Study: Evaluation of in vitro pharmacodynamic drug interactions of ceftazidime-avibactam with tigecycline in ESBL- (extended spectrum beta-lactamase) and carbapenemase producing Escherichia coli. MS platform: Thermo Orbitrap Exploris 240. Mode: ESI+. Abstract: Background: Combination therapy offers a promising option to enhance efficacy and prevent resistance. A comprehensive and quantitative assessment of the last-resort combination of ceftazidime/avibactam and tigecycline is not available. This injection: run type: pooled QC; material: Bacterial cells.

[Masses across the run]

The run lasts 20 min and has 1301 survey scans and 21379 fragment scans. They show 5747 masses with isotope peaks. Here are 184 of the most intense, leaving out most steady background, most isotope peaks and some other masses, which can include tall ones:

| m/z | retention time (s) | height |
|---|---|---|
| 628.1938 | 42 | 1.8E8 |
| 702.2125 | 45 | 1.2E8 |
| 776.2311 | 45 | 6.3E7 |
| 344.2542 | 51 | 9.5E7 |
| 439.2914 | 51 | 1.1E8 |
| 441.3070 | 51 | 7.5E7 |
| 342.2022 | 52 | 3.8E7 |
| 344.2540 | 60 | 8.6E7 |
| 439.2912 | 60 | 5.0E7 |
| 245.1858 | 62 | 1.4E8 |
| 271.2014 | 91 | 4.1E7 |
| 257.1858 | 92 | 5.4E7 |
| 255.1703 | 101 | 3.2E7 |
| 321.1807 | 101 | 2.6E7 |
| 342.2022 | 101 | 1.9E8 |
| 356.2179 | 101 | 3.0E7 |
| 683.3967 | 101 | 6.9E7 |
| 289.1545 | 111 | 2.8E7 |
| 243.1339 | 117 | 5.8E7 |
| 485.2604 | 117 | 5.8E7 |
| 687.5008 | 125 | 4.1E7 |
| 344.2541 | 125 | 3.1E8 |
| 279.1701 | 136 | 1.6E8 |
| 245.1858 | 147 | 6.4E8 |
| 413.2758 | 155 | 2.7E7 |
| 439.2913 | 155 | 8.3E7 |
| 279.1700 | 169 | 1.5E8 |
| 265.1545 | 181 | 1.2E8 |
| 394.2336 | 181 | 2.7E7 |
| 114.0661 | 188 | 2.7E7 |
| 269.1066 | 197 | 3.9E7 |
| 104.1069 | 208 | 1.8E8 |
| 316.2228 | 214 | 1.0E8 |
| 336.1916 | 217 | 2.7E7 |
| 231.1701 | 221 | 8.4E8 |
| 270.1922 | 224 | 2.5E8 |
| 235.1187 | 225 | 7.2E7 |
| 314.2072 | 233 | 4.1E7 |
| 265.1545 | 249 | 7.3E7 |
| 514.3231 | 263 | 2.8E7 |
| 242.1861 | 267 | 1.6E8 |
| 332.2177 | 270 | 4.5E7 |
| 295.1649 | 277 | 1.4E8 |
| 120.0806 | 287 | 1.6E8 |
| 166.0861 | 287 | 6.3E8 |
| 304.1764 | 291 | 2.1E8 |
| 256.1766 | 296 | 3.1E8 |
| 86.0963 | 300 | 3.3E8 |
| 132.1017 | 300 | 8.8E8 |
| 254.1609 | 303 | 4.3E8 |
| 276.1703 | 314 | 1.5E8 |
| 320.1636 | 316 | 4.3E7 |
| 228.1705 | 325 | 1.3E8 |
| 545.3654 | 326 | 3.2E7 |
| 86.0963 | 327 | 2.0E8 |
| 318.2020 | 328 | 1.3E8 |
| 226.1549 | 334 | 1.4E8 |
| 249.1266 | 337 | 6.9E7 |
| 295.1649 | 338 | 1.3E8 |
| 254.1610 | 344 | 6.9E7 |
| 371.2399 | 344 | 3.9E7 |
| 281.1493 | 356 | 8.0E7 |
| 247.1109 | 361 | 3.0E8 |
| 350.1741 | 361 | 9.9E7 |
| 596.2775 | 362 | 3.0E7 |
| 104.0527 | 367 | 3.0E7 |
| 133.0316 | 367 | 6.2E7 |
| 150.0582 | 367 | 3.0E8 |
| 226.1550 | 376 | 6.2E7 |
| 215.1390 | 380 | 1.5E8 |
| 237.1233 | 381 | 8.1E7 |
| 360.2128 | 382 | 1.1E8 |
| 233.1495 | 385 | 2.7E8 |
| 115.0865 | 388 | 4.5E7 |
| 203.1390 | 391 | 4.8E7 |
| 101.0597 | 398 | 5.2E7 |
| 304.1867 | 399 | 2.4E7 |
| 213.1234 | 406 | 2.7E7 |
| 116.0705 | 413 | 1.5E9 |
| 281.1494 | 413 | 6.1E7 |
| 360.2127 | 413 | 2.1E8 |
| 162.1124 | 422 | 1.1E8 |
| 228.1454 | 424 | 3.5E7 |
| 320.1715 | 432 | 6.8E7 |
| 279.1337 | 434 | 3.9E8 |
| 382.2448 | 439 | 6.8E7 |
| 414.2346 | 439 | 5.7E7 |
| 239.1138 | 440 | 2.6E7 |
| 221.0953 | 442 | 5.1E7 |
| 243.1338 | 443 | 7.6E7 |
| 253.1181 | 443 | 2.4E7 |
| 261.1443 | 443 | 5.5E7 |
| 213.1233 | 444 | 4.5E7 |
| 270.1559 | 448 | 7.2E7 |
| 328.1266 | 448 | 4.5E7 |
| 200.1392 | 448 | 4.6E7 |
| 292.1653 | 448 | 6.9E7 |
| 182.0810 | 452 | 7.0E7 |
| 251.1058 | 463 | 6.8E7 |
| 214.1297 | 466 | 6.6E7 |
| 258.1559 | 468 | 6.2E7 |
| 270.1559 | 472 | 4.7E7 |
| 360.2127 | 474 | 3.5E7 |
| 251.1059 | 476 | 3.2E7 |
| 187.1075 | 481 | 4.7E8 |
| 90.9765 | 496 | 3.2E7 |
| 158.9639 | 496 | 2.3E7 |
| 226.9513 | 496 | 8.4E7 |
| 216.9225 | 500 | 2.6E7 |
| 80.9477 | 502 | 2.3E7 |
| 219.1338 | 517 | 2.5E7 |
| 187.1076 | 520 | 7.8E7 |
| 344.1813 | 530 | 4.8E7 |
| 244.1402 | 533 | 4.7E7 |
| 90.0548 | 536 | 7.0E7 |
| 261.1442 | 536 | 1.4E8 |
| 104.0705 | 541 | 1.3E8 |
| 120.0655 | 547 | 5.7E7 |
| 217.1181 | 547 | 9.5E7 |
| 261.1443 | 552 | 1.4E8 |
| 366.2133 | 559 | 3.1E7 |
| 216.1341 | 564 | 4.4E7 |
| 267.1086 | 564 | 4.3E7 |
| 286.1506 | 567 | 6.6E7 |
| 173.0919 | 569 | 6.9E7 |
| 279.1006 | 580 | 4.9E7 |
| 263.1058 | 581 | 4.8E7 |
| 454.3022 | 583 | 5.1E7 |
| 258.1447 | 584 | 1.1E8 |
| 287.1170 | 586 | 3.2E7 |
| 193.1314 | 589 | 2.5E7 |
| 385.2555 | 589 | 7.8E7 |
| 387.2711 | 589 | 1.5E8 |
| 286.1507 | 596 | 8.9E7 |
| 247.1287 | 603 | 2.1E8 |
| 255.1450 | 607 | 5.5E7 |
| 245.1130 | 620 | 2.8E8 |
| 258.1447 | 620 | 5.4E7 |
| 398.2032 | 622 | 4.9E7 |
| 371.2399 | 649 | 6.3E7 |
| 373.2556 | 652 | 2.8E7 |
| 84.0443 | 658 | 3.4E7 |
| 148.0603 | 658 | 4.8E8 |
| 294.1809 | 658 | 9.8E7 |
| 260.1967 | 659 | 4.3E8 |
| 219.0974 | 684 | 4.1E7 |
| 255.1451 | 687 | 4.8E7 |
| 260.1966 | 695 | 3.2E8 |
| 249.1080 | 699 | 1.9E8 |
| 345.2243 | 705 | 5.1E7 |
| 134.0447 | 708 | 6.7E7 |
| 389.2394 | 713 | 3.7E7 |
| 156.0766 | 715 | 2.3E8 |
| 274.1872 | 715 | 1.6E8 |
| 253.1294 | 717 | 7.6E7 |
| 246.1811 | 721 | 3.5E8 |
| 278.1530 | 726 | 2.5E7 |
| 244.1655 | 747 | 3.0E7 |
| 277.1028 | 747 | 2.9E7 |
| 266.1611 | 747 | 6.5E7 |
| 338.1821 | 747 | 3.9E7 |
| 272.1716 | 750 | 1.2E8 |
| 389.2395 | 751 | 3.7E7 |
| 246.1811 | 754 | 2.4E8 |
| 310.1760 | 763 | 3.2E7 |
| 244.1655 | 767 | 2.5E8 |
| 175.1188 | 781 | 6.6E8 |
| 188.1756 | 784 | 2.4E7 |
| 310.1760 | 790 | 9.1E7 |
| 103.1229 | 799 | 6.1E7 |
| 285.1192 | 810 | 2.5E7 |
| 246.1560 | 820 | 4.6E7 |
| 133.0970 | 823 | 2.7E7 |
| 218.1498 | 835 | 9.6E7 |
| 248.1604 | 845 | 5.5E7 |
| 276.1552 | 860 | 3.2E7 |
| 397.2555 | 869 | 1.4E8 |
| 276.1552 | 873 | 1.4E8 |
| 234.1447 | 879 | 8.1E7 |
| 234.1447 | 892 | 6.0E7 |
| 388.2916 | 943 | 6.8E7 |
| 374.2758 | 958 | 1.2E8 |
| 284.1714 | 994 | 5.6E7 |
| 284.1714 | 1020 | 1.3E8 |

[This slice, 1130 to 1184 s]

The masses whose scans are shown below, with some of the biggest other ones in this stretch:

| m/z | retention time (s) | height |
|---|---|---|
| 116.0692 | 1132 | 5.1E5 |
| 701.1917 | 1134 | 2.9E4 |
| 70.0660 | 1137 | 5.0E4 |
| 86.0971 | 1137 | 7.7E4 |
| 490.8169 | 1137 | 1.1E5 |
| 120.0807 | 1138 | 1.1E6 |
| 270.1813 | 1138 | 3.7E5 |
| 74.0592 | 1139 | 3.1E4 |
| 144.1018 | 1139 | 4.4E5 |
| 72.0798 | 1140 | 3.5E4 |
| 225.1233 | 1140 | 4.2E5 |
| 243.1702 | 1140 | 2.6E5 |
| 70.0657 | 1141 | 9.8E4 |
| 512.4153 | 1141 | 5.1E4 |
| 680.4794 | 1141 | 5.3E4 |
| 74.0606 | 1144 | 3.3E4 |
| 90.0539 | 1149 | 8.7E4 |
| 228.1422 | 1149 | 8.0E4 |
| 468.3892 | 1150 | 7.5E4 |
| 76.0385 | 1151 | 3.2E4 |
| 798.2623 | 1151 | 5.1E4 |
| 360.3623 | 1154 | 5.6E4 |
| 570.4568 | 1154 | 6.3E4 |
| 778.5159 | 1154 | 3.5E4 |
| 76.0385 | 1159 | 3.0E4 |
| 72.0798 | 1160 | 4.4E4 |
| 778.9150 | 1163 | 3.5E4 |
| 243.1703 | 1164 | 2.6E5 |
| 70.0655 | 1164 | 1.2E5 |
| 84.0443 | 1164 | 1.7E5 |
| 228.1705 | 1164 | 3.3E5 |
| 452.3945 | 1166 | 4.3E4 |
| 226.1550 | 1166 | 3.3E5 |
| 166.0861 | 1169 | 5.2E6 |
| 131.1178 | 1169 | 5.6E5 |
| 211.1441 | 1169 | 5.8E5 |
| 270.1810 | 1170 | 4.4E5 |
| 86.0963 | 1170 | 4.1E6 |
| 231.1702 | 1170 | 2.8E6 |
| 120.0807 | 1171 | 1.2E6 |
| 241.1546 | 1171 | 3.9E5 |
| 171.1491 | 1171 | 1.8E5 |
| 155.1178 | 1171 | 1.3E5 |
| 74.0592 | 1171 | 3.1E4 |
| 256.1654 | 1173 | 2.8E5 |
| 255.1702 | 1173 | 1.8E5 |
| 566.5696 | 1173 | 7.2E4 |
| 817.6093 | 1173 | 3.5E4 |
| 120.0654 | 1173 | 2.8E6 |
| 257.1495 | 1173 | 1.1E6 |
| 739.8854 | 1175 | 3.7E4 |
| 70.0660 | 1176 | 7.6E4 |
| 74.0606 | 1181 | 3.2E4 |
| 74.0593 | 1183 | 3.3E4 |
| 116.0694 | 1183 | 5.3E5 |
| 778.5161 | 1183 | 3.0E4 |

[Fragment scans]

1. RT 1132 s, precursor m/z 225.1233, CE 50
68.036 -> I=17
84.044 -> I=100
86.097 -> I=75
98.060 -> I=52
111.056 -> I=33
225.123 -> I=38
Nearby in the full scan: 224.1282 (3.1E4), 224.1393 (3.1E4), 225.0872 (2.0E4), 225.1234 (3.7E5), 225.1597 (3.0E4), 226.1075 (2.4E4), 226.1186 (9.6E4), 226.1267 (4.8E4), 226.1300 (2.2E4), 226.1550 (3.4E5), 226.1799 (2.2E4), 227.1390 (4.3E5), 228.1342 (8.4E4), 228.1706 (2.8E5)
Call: The ion is C11H17N2O3+. Estimated probability 0.99.
Peak assignments: 84.044 C4H6NO+; 86.097 C5H12N+; 98.060 C5H8NO+; 111.056 C5H7N2O+; 225.123 C11H17N2O3+ precursor

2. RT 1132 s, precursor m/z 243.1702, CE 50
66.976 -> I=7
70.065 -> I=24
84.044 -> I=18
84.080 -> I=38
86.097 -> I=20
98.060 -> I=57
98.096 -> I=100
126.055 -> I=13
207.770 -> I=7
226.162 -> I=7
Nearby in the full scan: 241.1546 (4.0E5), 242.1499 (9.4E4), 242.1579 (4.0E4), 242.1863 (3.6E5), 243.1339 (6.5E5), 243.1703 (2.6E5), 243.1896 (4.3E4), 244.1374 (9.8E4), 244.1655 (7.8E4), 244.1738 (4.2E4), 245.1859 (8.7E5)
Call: The ion is C12H23N2O3+. Estimated probability 0.96.
Peak assignments: 70.065 C4H8N+; 84.044 C4H6NO+; 84.080 C5H10N+; 86.097 C5H12N+; 98.060 C5H8NO+; 98.096 C6H12N+; 126.055 C6H8NO2+

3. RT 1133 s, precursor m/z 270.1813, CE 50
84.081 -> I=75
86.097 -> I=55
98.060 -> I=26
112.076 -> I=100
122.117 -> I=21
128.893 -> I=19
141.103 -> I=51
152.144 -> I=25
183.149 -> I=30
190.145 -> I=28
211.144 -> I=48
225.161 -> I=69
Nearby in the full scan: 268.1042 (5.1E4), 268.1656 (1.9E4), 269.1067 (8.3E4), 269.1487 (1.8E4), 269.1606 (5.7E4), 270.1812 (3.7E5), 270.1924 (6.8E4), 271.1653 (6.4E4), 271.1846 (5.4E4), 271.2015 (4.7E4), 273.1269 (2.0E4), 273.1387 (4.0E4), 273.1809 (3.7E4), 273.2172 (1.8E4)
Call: The ion is C13H24N3O3+. Estimated probability 0.94. Class: Carboxylic acids and derivatives.
Peak assignments: 84.081 C5H10N+; 86.097 C5H12N+; 98.060 C5H8NO+; 112.076 C6H10NO+; 141.103 C7H13N2O+; 152.144 C10H18N+; 183.149 C10H19N2O+; 190.145 C9H20NO3+; 211.144 C11H19N2O2+; 225.161 C12H21N2O2+

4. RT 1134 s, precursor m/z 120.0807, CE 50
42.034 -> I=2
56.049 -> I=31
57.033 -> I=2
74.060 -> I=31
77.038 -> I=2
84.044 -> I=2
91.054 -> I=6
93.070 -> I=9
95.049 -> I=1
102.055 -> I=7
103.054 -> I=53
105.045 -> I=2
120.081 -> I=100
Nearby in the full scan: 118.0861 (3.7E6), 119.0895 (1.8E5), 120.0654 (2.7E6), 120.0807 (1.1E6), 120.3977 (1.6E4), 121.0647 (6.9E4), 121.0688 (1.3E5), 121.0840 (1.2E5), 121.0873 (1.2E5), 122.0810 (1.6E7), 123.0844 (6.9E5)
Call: The ion is C8H10N+. Possibly formed in the source. Estimated probability 1.00.
Peak assignments: 56.049 C3H6N+; 77.038 C6H5+; 91.054 C7H7+; 93.070 C7H9+; 103.054 C8H7+; 120.081 C8H10N+ precursor

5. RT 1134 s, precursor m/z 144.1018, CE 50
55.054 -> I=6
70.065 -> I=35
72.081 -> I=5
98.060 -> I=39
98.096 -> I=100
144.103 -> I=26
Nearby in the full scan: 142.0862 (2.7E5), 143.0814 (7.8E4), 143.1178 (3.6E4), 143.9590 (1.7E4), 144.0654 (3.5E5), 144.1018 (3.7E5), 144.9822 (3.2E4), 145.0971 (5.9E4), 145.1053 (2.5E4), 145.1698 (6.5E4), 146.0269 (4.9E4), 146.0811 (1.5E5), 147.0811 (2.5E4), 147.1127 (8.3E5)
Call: The ion is C7H14NO2+. Estimated probability 1.00. Class: Carboxylic acids and derivatives.
Peak assignments: 55.054 C4H7+; 70.065 C4H8N+; 72.081 C4H10N+; 98.060 C5H8NO+; 98.096 C6H12N+; 144.103 C7H14NO2+ precursor

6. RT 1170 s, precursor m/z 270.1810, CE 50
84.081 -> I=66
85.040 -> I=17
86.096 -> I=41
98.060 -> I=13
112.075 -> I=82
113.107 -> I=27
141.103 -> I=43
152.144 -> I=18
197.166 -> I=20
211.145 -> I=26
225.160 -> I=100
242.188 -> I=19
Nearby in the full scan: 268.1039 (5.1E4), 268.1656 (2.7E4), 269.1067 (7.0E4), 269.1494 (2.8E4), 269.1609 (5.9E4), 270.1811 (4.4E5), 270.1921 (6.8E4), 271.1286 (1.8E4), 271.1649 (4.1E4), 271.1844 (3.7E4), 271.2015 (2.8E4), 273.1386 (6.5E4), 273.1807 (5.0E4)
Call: The ion is C13H24N3O3+. Estimated probability 0.94. Class: Carboxylic acids and derivatives.
Peak assignments: 84.081 C5H10N+; 85.040 C3H5N2O+; 86.096 C5H12N+; 98.060 C5H8NO+; 112.075 C6H10NO+; 113.107 C6H13N2+; 141.103 C7H13N2O+; 152.144 C10H18N+; 211.145 C11H19N2O2+; 225.160 C12H21N2O2+

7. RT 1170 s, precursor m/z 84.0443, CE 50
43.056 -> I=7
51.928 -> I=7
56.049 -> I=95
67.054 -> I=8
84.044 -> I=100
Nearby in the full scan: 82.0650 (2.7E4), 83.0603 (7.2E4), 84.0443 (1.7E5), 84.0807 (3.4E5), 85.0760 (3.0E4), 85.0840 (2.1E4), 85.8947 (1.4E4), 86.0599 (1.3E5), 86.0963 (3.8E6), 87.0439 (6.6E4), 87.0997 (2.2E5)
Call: The ion is C4H6NO+. Possibly formed in the source. Estimated probability 0.97.
Peak assignments: 56.049 C3H6N+; 84.044 C4H6NO+ precursor

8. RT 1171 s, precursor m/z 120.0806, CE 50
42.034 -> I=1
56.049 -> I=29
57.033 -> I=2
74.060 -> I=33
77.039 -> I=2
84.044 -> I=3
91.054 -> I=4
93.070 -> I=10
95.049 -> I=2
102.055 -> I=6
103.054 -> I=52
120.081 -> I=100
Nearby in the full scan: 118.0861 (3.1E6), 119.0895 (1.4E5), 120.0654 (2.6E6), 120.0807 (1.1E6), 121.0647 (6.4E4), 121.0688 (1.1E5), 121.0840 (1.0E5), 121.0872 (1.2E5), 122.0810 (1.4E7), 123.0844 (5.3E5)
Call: The ion is C8H10N+. Possibly formed in the source. Estimated probability 1.00.
Peak assignments: 56.049 C3H6N+; 77.039 C6H5+; 91.054 C7H7+; 93.070 C7H9+; 103.054 C8H7+; 120.081 C8H10N+ precursor

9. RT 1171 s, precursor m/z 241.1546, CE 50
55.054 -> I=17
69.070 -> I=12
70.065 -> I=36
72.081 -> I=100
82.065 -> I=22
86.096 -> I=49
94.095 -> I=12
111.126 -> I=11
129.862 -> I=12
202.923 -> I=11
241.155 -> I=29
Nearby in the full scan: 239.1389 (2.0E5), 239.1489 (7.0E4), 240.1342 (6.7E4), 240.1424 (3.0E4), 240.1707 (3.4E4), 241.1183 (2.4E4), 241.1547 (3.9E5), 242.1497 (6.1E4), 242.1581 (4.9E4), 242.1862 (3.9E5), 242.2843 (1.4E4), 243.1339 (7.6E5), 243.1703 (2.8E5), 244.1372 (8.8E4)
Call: The ion is C12H21N2O3+. Estimated probability 1.00. Class: Carboxylic acids and derivatives.
Peak assignments: 55.054 C4H7+; 69.070 C5H9+; 70.065 C4H8N+; 72.081 C4H10N+; 82.065 C5H8N+; 86.096 C5H12N+; 241.155 C12H21N2O3+ precursor

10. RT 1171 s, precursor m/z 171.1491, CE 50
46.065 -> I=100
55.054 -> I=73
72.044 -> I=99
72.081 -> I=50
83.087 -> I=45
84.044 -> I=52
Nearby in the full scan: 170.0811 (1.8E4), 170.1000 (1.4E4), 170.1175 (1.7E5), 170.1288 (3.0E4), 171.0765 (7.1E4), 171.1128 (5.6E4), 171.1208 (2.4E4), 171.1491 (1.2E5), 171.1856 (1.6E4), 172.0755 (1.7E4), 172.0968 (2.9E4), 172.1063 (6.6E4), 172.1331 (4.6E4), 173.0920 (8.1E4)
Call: Likely formula C9H18N2O ([M+H]+, ion C9H19N2O+). Estimated probability 0.91. Class: Organic carbonic acids and derivatives.
Possible structures for C9H18N2O [M+H]+ (probability): 3-Cyclohexyl-1,1-dimethylurea, CN(C)C(=O)NC1CCCCC1 0.27; other 0.73
Peak assignments: 46.065 C2H8N+; 55.054 C4H7+; 72.044 C3H6NO+; 72.081 C4H10N+; 84.044 C4H6NO+

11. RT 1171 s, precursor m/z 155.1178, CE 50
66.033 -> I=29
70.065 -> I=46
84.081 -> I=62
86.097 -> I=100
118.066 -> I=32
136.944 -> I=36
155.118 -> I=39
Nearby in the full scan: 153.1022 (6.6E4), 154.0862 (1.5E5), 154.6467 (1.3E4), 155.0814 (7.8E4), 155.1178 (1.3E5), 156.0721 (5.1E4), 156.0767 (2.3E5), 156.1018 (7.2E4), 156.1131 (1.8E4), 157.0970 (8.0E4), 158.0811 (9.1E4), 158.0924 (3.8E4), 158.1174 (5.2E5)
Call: The ion is C8H15N2O+. Estimated probability 0.99.
Peak assignments: 66.033 C4H4N+; 70.065 C4H8N+; 84.081 C5H10N+; 86.097 C5H12N+; 155.118 C8H15N2O+ precursor

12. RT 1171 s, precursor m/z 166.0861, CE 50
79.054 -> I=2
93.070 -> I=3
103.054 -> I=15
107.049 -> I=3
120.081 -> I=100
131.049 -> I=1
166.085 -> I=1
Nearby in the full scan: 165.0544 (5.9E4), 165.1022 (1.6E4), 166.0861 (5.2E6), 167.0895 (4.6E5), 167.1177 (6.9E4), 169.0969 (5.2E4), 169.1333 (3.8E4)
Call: Level 2: Phenylalanine | C9H11NO2 | [M+H]+ | NC(Cc1ccccc1)C(=O)O. Class: Organic acids and derivatives > Carboxylic acids and derivatives.
Peak assignments: 79.054 C6H7+; 93.070 C7H9+; 103.054 C8H7+; 107.049 C7H7O+; 120.081 C8H10N+; 131.049 C9H7O+; 166.085 C9H12NO2+ precursor

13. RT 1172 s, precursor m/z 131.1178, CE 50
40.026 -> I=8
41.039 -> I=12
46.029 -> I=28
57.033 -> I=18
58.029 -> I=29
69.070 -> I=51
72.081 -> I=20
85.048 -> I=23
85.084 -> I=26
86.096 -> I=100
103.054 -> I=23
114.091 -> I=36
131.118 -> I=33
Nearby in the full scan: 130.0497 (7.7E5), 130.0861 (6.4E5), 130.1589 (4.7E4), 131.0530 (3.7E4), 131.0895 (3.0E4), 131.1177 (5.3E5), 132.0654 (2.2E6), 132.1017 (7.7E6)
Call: Likely formula C6H14N2O ([M+H]+, ion C6H15N2O+). Estimated probability 0.97. Class: Carboxylic acids and derivatives.
Possible structures for C6H14N2O [M+H]+ (probability): N-(5-aminopentyl)formamide, NCCCCCNC=O 0.45; other 0.55
Peak assignments: 41.039 C3H5+; 46.029 CH4NO+; 57.033 C3H5O+; 58.029 C2H4NO+; 69.070 C5H9+; 72.081 C4H10N+; 86.096 C5H12N+; 114.091 C6H12NO+; 131.118 C6H15N2O+ precursor

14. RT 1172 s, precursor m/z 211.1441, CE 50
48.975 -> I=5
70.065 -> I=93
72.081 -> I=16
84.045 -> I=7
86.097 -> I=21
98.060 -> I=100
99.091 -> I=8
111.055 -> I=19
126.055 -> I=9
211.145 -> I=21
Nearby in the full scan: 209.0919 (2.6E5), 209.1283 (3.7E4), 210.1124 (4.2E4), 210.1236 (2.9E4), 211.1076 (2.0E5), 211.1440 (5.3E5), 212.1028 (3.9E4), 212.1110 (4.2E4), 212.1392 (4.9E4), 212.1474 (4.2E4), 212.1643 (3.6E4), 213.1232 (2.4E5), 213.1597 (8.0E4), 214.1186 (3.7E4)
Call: The ion is C11H19N2O2+. Estimated probability 1.00. Class: Carboxylic acids and derivatives.
Peak assignments: 70.065 C4H8N+; 72.081 C4H10N+; 84.045 C4H6NO+; 86.097 C5H12N+; 98.060 C5H8NO+; 99.091 C5H11N2+; 111.055 C5H7N2O+; 126.055 C6H8NO2+; 211.145 C11H19N2O2+ precursor

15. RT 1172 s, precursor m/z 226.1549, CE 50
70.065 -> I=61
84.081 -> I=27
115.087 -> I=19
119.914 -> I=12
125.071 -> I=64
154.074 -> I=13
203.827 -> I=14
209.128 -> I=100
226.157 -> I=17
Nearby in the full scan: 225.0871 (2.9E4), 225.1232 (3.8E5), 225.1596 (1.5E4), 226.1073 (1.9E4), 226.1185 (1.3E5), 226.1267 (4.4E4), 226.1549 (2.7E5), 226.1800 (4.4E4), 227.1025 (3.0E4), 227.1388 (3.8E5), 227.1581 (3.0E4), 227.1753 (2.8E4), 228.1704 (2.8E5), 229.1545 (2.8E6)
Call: The ion is C11H20N3O2+. Estimated probability 0.99. Class: Carboxylic acids and derivatives.
Peak assignments: 70.065 C4H8N+; 84.081 C5H10N+; 115.087 C5H11N2O+; 125.071 C6H9N2O+; 154.074 C7H10N2O2+•; 209.128 C11H17N2O2+; 226.157 C11H20N3O2+ precursor

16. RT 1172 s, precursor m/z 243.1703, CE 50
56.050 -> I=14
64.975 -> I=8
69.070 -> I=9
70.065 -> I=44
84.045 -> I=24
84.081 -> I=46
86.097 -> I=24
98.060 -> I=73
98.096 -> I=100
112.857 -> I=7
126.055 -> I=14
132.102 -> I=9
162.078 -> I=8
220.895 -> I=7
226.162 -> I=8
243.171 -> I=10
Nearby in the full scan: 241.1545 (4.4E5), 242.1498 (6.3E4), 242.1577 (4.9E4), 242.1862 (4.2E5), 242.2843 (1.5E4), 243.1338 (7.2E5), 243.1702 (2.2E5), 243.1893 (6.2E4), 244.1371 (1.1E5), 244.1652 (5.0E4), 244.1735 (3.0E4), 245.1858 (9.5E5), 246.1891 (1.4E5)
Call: The ion is C12H23N2O3+. Estimated probability 0.96.
Peak assignments: 56.050 C3H6N+; 69.070 C5H9+; 70.065 C4H8N+; 84.045 C4H6NO+; 84.081 C5H10N+; 86.097 C5H12N+; 98.060 C5H8NO+; 98.096 C6H12N+; 126.055 C6H8NO2+; 132.102 C6H14NO2+; 243.171 C12H23N2O3+ precursor

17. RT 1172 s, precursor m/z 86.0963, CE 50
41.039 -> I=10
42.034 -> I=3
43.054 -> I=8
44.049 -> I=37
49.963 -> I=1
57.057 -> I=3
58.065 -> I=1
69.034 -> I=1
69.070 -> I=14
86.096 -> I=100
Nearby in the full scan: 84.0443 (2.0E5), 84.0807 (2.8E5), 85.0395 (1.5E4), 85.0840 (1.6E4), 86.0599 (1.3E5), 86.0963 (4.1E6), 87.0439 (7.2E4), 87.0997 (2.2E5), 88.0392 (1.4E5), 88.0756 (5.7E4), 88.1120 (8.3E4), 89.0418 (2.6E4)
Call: The ion is C5H12N+. Estimated probability 1.00.
Peak assignments: 41.039 C3H5+; 42.034 C2H4N+; 43.054 C3H7+; 44.049 C2H6N+; 69.070 C5H9+; 86.096 C5H12N+ precursor

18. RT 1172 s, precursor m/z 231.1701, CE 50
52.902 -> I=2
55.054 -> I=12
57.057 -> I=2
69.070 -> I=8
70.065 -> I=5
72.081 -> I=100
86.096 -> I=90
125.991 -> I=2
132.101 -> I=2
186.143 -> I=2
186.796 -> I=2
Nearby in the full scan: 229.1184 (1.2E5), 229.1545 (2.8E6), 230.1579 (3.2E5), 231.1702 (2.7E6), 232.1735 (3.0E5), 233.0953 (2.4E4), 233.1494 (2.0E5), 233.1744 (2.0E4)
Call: Formula C11H22N2O3, ion [M+H]+. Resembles ValylIsoleucine (CCC(C)C(NC(=O)C(N)C(C)C)C(=O)O) but not peak for peak; possibly an isomer. (Carboxylic acids and derivatives).
Peak assignments: 55.054 C4H7+; 70.065 C4H8N+; 72.081 C4H10N+; 86.096 C5H12N+; 132.101 C6H14NO2+

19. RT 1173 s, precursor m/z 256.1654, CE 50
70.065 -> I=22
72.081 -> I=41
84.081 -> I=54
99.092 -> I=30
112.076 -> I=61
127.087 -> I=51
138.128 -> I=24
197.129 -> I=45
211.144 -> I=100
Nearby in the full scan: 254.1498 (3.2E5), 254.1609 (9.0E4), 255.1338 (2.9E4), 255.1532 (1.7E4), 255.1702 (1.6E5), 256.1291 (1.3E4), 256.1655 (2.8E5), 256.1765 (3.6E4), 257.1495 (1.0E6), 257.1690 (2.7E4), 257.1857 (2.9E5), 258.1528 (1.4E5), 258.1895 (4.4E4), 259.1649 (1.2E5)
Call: The ion is C12H22N3O3+. Estimated probability 0.99. Class: Carboxylic acids and derivatives.
Peak assignments: 70.065 C4H8N+; 72.081 C4H10N+; 84.081 C5H10N+; 99.092 C5H11N2+; 112.076 C6H10NO+; 127.087 C6H11N2O+; 138.128 C9H16N+; 197.129 C10H17N2O2+; 211.144 C11H19N2O2+

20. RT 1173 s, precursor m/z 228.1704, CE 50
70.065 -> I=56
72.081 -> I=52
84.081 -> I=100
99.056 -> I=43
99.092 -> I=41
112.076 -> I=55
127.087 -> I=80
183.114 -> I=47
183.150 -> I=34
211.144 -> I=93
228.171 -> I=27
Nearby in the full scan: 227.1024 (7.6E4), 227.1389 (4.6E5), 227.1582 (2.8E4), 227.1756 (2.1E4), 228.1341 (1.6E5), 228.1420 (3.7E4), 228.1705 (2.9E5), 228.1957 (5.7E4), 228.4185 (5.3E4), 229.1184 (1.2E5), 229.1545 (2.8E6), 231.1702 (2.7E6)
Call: The ion is C11H22N3O2+. Estimated probability 0.97.
Peak assignments: 70.065 C4H8N+; 72.081 C4H10N+; 84.081 C5H10N+; 99.056 C4H7N2O+; 99.092 C5H11N2+; 112.076 C6H10NO+; 127.087 C6H11N2O+; 183.150 C10H19N2O+; 211.144 C11H19N2O2+; 228.171 C11H22N3O2+ precursor

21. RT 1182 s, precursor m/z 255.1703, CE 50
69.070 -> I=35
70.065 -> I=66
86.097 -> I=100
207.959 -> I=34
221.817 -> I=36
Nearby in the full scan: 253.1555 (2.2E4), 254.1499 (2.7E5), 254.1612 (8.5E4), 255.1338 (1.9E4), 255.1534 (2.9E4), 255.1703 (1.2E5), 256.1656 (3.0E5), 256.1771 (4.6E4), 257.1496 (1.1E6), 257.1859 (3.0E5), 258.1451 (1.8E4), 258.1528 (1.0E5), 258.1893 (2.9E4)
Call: Best ion formula, uncertain: C13H23N2O3+. Estimated probability 0.52.
Peak assignments: 69.070 C5H9+; 70.065 C4H8N+; 86.097 C5H12N+

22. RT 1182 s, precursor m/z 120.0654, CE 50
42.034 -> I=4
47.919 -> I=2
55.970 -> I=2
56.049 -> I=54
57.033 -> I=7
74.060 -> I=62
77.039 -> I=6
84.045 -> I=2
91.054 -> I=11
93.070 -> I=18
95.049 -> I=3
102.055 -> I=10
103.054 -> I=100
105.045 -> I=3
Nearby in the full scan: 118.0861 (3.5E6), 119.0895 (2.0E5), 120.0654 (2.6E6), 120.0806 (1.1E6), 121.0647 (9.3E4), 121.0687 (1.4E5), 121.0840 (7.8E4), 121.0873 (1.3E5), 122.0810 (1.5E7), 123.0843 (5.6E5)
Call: The ion is C4H10NO3+.

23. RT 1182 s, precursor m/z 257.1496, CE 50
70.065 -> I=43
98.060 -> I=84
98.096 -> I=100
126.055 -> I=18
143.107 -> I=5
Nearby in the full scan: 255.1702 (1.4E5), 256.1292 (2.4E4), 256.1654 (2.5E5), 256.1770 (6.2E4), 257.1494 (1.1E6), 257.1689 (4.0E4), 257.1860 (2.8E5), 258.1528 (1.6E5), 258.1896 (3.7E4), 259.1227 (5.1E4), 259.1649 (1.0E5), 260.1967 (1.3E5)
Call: Likely formula C12H20N2O4 ([M+H]+, ion C12H21N2O4+). Estimated probability 0.89.
Peak assignments: 70.065 C4H8N+; 98.060 C5H8NO+; 98.096 C6H12N+; 126.055 C6H8NO2+; 143.107 C8H15O2+

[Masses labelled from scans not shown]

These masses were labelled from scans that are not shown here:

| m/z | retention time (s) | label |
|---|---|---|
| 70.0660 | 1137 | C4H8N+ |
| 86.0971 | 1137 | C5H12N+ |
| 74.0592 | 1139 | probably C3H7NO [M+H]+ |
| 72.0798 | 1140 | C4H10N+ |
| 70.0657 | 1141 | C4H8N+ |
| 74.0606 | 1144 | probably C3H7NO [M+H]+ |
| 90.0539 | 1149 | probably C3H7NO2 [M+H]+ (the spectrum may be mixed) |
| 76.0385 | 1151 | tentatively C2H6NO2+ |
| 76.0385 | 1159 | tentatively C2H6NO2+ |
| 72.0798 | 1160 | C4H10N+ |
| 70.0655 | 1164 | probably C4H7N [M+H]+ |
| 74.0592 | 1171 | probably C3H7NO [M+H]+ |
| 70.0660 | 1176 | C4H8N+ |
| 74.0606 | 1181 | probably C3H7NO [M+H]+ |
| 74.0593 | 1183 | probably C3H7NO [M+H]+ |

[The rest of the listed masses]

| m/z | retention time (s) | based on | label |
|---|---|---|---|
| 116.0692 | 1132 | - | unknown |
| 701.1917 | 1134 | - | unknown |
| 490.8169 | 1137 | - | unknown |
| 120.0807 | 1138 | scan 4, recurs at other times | C8H10N+ (perhaps background, or a peak's tail) |
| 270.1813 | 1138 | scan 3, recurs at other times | C13H24N3O3+ (perhaps background, or a peak's tail) |
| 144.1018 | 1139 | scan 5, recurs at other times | C7H14NO2+ (perhaps background, or a peak's tail) |
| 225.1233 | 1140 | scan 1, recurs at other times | C11H17N2O3+ (perhaps background, or a peak's tail) |
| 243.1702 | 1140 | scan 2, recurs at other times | C12H23N2O3+ (perhaps background, or a peak's tail) |
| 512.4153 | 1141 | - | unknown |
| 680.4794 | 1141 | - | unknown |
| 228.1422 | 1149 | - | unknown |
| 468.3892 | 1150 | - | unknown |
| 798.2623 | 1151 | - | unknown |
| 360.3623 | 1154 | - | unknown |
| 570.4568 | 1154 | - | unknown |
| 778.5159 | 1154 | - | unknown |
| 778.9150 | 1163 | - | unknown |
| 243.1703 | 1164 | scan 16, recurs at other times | C12H23N2O3+ (perhaps background, or a peak's tail) |
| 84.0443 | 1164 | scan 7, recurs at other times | C4H6NO+ (perhaps background, or a peak's tail) |
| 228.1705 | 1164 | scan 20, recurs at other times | C11H22N3O2+ (perhaps background, or a peak's tail) |
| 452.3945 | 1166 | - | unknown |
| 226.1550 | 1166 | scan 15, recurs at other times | C11H20N3O2+ (perhaps background, or a peak's tail) |
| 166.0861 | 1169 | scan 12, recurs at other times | putatively Phenylalanine, C9H11NO2 [M+H]+ (perhaps background, or a peak's tail) |
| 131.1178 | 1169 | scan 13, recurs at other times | probably C6H14N2O [M+H]+ (perhaps background, or a peak's tail) |
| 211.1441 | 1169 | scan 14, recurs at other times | C11H19N2O2+ (perhaps background, or a peak's tail) |
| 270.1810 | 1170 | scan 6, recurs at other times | C13H24N3O3+ (perhaps background, or a peak's tail) |
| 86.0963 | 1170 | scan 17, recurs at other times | C5H12N+ (perhaps background, or a peak's tail) |
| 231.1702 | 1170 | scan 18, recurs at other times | tentatively ValylIsoleucine or an isomer, C11H22N2O3 [M+H]+ (perhaps background, or a peak's tail) |
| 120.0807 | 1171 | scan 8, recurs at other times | C8H10N+ (perhaps background, or a peak's tail) |
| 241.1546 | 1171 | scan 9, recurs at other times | C12H21N2O3+ (perhaps background, or a peak's tail) |
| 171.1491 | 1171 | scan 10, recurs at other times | probably C9H18N2O [M+H]+ (perhaps background, or a peak's tail) |
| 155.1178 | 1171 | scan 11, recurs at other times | C8H15N2O+ (perhaps background, or a peak's tail) |
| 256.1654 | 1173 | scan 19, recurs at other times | C12H22N3O3+ (perhaps background, or a peak's tail) |
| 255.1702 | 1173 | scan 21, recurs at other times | tentatively C13H23N2O3+ (perhaps background, or a peak's tail) |
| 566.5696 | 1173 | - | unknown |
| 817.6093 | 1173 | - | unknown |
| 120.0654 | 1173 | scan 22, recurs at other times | probably C4H10NO3+ (perhaps background, or a peak's tail) |
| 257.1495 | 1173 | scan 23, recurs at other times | probably C12H20N2O4 [M+H]+ (perhaps background, or a peak's tail) |
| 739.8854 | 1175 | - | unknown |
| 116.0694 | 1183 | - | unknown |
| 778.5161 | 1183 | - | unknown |